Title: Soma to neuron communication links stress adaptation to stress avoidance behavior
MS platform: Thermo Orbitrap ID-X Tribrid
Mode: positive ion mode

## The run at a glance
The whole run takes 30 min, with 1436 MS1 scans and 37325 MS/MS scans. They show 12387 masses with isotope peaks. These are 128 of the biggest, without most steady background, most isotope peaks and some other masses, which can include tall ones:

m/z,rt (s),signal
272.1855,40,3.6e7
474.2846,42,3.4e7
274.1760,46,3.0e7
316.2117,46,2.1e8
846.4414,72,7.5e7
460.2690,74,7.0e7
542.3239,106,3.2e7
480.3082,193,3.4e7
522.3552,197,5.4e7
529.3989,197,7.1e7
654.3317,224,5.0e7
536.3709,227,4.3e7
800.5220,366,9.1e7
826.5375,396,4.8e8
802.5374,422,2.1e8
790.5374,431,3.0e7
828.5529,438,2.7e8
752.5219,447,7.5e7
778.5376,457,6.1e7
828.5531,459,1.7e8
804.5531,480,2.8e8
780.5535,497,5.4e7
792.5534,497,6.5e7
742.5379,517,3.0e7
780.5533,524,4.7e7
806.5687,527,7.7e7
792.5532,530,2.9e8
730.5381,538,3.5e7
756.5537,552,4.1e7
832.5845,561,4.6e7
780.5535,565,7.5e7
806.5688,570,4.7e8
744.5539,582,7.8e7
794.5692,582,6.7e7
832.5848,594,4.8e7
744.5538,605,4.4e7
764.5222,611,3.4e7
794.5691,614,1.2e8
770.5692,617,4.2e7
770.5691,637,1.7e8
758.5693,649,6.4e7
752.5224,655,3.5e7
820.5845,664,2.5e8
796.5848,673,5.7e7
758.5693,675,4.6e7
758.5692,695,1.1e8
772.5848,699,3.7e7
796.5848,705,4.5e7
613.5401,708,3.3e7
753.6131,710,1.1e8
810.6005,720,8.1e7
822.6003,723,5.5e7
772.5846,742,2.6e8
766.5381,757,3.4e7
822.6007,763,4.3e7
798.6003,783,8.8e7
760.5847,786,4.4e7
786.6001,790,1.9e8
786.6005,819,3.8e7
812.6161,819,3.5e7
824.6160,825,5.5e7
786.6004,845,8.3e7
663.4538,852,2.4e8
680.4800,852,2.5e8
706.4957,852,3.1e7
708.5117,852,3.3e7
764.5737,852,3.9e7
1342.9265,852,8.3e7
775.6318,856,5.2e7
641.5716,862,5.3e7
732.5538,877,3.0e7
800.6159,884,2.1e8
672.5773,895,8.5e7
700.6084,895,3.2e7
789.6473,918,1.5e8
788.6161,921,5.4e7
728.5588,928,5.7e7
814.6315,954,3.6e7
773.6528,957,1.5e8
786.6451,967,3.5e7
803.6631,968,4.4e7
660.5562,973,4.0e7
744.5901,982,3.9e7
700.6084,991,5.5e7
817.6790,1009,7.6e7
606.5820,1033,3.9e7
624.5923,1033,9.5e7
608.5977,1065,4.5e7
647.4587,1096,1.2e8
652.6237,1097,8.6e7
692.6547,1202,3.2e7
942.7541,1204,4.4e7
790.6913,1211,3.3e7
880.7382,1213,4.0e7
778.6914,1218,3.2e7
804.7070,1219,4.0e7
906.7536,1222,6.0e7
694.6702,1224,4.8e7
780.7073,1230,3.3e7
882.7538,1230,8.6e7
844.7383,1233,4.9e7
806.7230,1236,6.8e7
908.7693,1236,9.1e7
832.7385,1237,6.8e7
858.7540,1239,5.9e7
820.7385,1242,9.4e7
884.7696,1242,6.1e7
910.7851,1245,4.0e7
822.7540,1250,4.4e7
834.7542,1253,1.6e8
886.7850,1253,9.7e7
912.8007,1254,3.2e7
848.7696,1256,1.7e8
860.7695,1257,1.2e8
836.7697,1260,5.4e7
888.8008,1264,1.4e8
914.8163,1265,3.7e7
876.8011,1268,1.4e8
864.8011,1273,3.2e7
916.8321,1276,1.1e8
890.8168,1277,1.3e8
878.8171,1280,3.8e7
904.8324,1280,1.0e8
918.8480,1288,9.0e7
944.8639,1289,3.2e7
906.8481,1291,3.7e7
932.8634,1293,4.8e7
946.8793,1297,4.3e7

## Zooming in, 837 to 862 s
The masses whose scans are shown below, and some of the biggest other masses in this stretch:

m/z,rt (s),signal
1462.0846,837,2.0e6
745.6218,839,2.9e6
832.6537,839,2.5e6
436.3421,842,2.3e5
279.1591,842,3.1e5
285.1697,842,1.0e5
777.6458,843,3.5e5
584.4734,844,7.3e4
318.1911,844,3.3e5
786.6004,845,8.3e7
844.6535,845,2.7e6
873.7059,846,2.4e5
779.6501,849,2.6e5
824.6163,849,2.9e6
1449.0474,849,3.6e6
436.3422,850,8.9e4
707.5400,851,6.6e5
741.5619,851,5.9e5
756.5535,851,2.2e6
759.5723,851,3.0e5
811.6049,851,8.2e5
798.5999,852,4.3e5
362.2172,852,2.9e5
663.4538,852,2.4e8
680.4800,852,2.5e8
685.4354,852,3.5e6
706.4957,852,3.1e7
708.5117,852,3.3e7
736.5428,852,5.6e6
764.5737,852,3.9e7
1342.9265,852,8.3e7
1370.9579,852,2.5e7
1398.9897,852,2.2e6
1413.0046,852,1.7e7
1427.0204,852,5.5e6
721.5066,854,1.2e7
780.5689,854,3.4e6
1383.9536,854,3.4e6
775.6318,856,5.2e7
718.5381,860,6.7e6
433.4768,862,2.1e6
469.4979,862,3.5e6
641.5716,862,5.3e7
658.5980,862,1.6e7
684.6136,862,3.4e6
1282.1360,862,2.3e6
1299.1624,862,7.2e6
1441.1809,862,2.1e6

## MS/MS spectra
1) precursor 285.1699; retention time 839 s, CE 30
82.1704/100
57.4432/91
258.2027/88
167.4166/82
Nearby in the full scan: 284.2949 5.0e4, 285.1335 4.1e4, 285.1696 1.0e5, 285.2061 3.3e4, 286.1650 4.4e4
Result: Best ion formula, uncertain: C15H25O5+. Another ion of the same compound would help confirm this. Much of the strong signal is not assigned to this ion.

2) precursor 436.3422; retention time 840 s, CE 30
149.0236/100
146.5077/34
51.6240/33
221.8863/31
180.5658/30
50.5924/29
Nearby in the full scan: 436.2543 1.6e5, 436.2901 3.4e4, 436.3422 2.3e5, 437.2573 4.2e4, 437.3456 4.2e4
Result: Ion formula C26H46NO4+; adduct and structure open. This scan alone may not settle the call. Much of the strong signal is not assigned to this ion.

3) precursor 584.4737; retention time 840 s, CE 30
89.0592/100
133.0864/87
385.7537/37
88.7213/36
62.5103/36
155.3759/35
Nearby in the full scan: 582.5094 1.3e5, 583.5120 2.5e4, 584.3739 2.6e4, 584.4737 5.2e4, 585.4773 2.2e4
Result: Tentatively CCCCCCCCCCCCCCOCCOCCOCCOCCOCCOCCOCCOCCO or a related isomer (C30H62O9, [M+NH4]+). Estimated probability 0.55. Class: Organooxygen compounds. This scan alone may not settle the call.
Peaks:
  m/z 133.0864 C6H13O3+
  m/z 89.0592 C4H9O2+

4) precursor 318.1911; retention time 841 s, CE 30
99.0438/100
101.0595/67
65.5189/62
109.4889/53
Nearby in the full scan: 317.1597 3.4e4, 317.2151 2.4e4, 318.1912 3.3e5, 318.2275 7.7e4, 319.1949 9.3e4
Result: Best ion formula, uncertain: C15H28NO6+. This scan alone may not settle the call. Estimated probability 0.86.
Peaks:
  m/z 101.0595 C5H9O2+
  m/z 99.0438 C5H7O2+

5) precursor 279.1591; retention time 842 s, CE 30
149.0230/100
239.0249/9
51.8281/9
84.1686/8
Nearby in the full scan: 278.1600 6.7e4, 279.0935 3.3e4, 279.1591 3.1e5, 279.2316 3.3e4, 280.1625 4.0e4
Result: Ion formula C16H23O4+; adduct and structure open. Estimated probability 0.96. Class: Benzene and substituted derivatives. This scan alone may not settle the call.
Possible structures for C16H22O4 [M+H]+ (probability):
  Dibutyl phthalate, CCCCOC(=O)c1ccccc1C(=O)OCCCC, p=23%
  Diisobutyl phthalate, CC(C)COC(=O)c1ccccc1C(=O)OCC(C)C, p=4%
  Octyl hydrogen phthalate, CCCCCCCCOC(=O)c1ccccc1C(=O)O, p=4%
  none of these, p=69%
Peaks:
  m/z 149.0230 C8H5O3+

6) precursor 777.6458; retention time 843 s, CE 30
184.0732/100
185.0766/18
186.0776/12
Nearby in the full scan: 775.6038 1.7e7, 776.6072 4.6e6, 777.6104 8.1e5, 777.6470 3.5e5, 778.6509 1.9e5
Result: Likely the lipid PC O-35:1 (C43H86NO7P, [M+NH4]+). Estimated probability 0.72. The spectrum may be mixed.
Peaks:
  m/z 184.0732 C5H15NO4P+

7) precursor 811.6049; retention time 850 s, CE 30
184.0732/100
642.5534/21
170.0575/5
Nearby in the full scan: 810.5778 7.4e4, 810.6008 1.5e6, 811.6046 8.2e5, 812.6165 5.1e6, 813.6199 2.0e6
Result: Ion formula C46H85NO8P+; adduct and structure open. Estimated probability 0.95. Class: Glycerophospholipids. The selected precursor is its M+1 isotope peak.

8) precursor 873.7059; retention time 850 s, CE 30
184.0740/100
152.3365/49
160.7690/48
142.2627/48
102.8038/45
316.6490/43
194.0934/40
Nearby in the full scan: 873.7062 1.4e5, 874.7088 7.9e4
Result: Best ion formula, uncertain: C49H98N2O8P+. This scan alone may not settle the call. Much of the strong signal is not assigned to this ion.

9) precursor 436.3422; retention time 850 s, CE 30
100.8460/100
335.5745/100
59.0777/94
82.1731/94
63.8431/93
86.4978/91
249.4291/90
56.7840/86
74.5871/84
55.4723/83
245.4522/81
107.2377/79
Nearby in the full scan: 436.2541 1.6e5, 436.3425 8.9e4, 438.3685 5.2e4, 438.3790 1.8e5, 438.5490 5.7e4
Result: Ion formula C26H46NO4+; adduct and structure open. This scan alone may not settle the call. Much of the strong signal is not assigned to this ion. The spectrum may be mixed.

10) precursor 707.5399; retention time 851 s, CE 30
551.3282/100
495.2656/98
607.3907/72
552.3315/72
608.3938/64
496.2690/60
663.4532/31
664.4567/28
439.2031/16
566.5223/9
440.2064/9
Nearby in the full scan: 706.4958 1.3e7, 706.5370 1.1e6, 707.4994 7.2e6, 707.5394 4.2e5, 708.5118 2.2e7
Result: Best ion formula, uncertain: C38H77NO8P+. The selected precursor is its M+1 isotope peak. The spectrum may be mixed.

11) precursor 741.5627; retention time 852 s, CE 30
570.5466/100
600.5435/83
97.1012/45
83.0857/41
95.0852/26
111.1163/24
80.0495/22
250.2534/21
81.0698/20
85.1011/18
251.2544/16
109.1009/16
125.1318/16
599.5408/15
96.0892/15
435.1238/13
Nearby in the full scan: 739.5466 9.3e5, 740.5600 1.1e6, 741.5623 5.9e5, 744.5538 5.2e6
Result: Mass differences fit C2H8NO4P to 600.5435. Small ions: 125.1318 C9H17+, 111.1163 C8H15+, 109.1009 C8H13+, 97.1012 C7H13+, 95.0852 C7H11+, 85.1011 C6H13+, 83.0857 C6H11+, 81.0698 C6H9+, 80.0495 C5H6N+. Candidate ion formulas, none certain: C41H77N2O9+ 0.43.

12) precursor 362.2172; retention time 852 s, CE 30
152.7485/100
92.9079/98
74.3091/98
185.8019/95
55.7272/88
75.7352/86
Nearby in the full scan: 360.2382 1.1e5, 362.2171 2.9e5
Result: Best ion formula, uncertain: C17H32NO7+. This scan alone may not settle the call. Much of the strong signal is not assigned to this ion.

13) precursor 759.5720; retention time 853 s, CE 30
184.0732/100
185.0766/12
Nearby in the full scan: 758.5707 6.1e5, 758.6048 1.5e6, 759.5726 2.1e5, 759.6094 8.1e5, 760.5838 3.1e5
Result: Likely the lipid PC 34:2 (C42H80NO8P, [M+H]+). The selected precursor is its M+1 isotope peak. Estimated probability 0.88. The spectrum may be mixed.

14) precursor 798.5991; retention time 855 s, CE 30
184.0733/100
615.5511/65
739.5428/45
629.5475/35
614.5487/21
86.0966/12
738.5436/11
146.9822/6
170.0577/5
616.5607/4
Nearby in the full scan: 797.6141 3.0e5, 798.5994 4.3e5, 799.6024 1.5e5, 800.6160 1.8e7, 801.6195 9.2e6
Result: Tentatively CCCCCC=CCC=CCCCCCCCC(=O)OCC(COP(=O)(O)OCCN(C)C)OC(=O)CCCCCCCCCCCC=CCCCCCC or a related isomer (C45H84NO8P, [M+H]+). Estimated probability 0.51. Class: Glycerophospholipids.
Peaks:
  m/z 738.5436 C42H77NO7P+ (loss of C3H8O)
  m/z 629.5475 C41H73O4+
  m/z 614.5487 C40H72NO3+
  m/z 184.0733 C5H15NO4P+
  m/z 170.0577 C4H13NO4P+
  m/z 86.0966 C5H12N+

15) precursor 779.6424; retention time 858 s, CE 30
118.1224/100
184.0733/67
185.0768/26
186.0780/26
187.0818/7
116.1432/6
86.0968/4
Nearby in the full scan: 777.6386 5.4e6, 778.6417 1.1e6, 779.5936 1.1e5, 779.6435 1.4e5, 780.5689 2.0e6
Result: Small ions: 118.1224 C6H16NO+, 116.1432 C7H18N+.

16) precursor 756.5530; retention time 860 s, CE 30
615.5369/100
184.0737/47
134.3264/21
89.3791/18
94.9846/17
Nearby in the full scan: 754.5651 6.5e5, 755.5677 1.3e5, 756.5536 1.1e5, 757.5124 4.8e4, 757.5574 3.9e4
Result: Ion formula C42H79NO8P+; adduct and structure open. This scan alone may not settle the call.

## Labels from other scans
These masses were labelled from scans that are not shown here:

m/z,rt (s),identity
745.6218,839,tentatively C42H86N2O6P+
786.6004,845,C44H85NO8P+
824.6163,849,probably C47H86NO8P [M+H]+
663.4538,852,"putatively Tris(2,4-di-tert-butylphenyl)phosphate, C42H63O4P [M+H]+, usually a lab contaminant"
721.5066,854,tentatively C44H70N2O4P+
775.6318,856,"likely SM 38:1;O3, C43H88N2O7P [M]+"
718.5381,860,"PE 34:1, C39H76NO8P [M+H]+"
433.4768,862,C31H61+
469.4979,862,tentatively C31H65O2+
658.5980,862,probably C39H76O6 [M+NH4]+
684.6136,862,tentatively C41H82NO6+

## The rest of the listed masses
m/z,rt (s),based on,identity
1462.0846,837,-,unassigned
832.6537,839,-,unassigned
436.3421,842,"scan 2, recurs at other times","probably C26H46NO4+ (the spectrum may be mixed) (perhaps background, or a peak's tail)"
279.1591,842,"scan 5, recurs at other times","probably C16H23O4+ (perhaps background, or a peak's tail)"
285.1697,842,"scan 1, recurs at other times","tentatively C15H25O5+ (the spectrum may be mixed) (perhaps background, or a peak's tail)"
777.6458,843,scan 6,"likely PC O-35:1, C43H86NO7P [M+NH4]+ (the spectrum may be mixed)"
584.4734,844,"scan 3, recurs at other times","tentatively CCCCCCCCCCCCCCOCCOCCOCCOCCOCCOCCOCCOCCO or an isomer, C30H62O9 [M+NH4]+, usually a lab contaminant (perhaps background, or a peak's tail)"
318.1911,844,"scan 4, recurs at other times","tentatively C15H28NO6+ (perhaps background, or a peak's tail)"
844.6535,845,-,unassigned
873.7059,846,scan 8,tentatively C49H98N2O8P+ (the spectrum may be mixed)
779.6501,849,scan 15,unassigned
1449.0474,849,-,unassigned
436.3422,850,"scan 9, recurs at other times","probably C26H46NO4+ (the spectrum may be mixed) (perhaps background, or a peak's tail)"
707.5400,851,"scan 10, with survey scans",probably an isotope peak of 706.5362
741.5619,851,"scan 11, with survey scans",probably an isotope peak of 740.5600
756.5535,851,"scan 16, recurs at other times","probably C42H79NO8P+ (perhaps background, or a peak's tail)"
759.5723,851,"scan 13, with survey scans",probably an isotope peak of 758.5696
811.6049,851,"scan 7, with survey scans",probably an isotope peak of 810.6008
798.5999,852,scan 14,"tentatively CCCCCC=CCC=CCCCCCCCC(=O)OCC(COP(=O)(O)OCCN(C)C)OC(=O)CCCCCCCCCCCC=CCCCCCC or an isomer, C45H84NO8P [M+H]+"
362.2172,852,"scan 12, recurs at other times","tentatively C17H32NO7+ (the spectrum may be mixed) (perhaps background, or a peak's tail)"
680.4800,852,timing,"probably [M+NH4]+ of the molecule that gives 663.4538 (putatively Tris(2,4-di-tert-butylphenyl)phosphate), usually a lab contaminant"
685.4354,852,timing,"probably [M+Na]+ of the molecule that gives 663.4538 (putatively Tris(2,4-di-tert-butylphenyl)phosphate), usually a lab contaminant"
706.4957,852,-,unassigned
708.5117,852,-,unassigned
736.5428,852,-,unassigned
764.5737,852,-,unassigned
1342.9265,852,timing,"probably [2M+NH4]+ of the molecule that gives 663.4538 (putatively Tris(2,4-di-tert-butylphenyl)phosphate), usually a lab contaminant"
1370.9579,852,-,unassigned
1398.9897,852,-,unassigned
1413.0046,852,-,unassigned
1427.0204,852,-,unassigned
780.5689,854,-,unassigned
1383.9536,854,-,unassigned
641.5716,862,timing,probably [M+H]+ of the molecule that gives 658.5980 (C39H76O6)
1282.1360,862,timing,probably [2M+H]+ of the molecule that gives 658.5980 (C39H76O6)
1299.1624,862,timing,probably [2M+NH4]+ of the molecule that gives 658.5980 (C39H76O6)
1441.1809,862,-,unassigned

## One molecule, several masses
- At 852 s, 4 masses probably come from one molecule, putatively Tris(2,4-di-tert-butylphenyl)phosphate (C42H63O4P), usually a lab contaminant: 663.4538 [M+H]+, 685.4354 [M+Na]+, 680.4800 [M+NH4]+ and 1342.9265 [2M+NH4]+.
- At 862 s, 4 masses probably come from one molecule, C39H76O6: 658.5980 [M+NH4]+, 641.5716 [M+H]+, 1282.1360 [2M+H]+ and 1299.1624 [2M+NH4]+.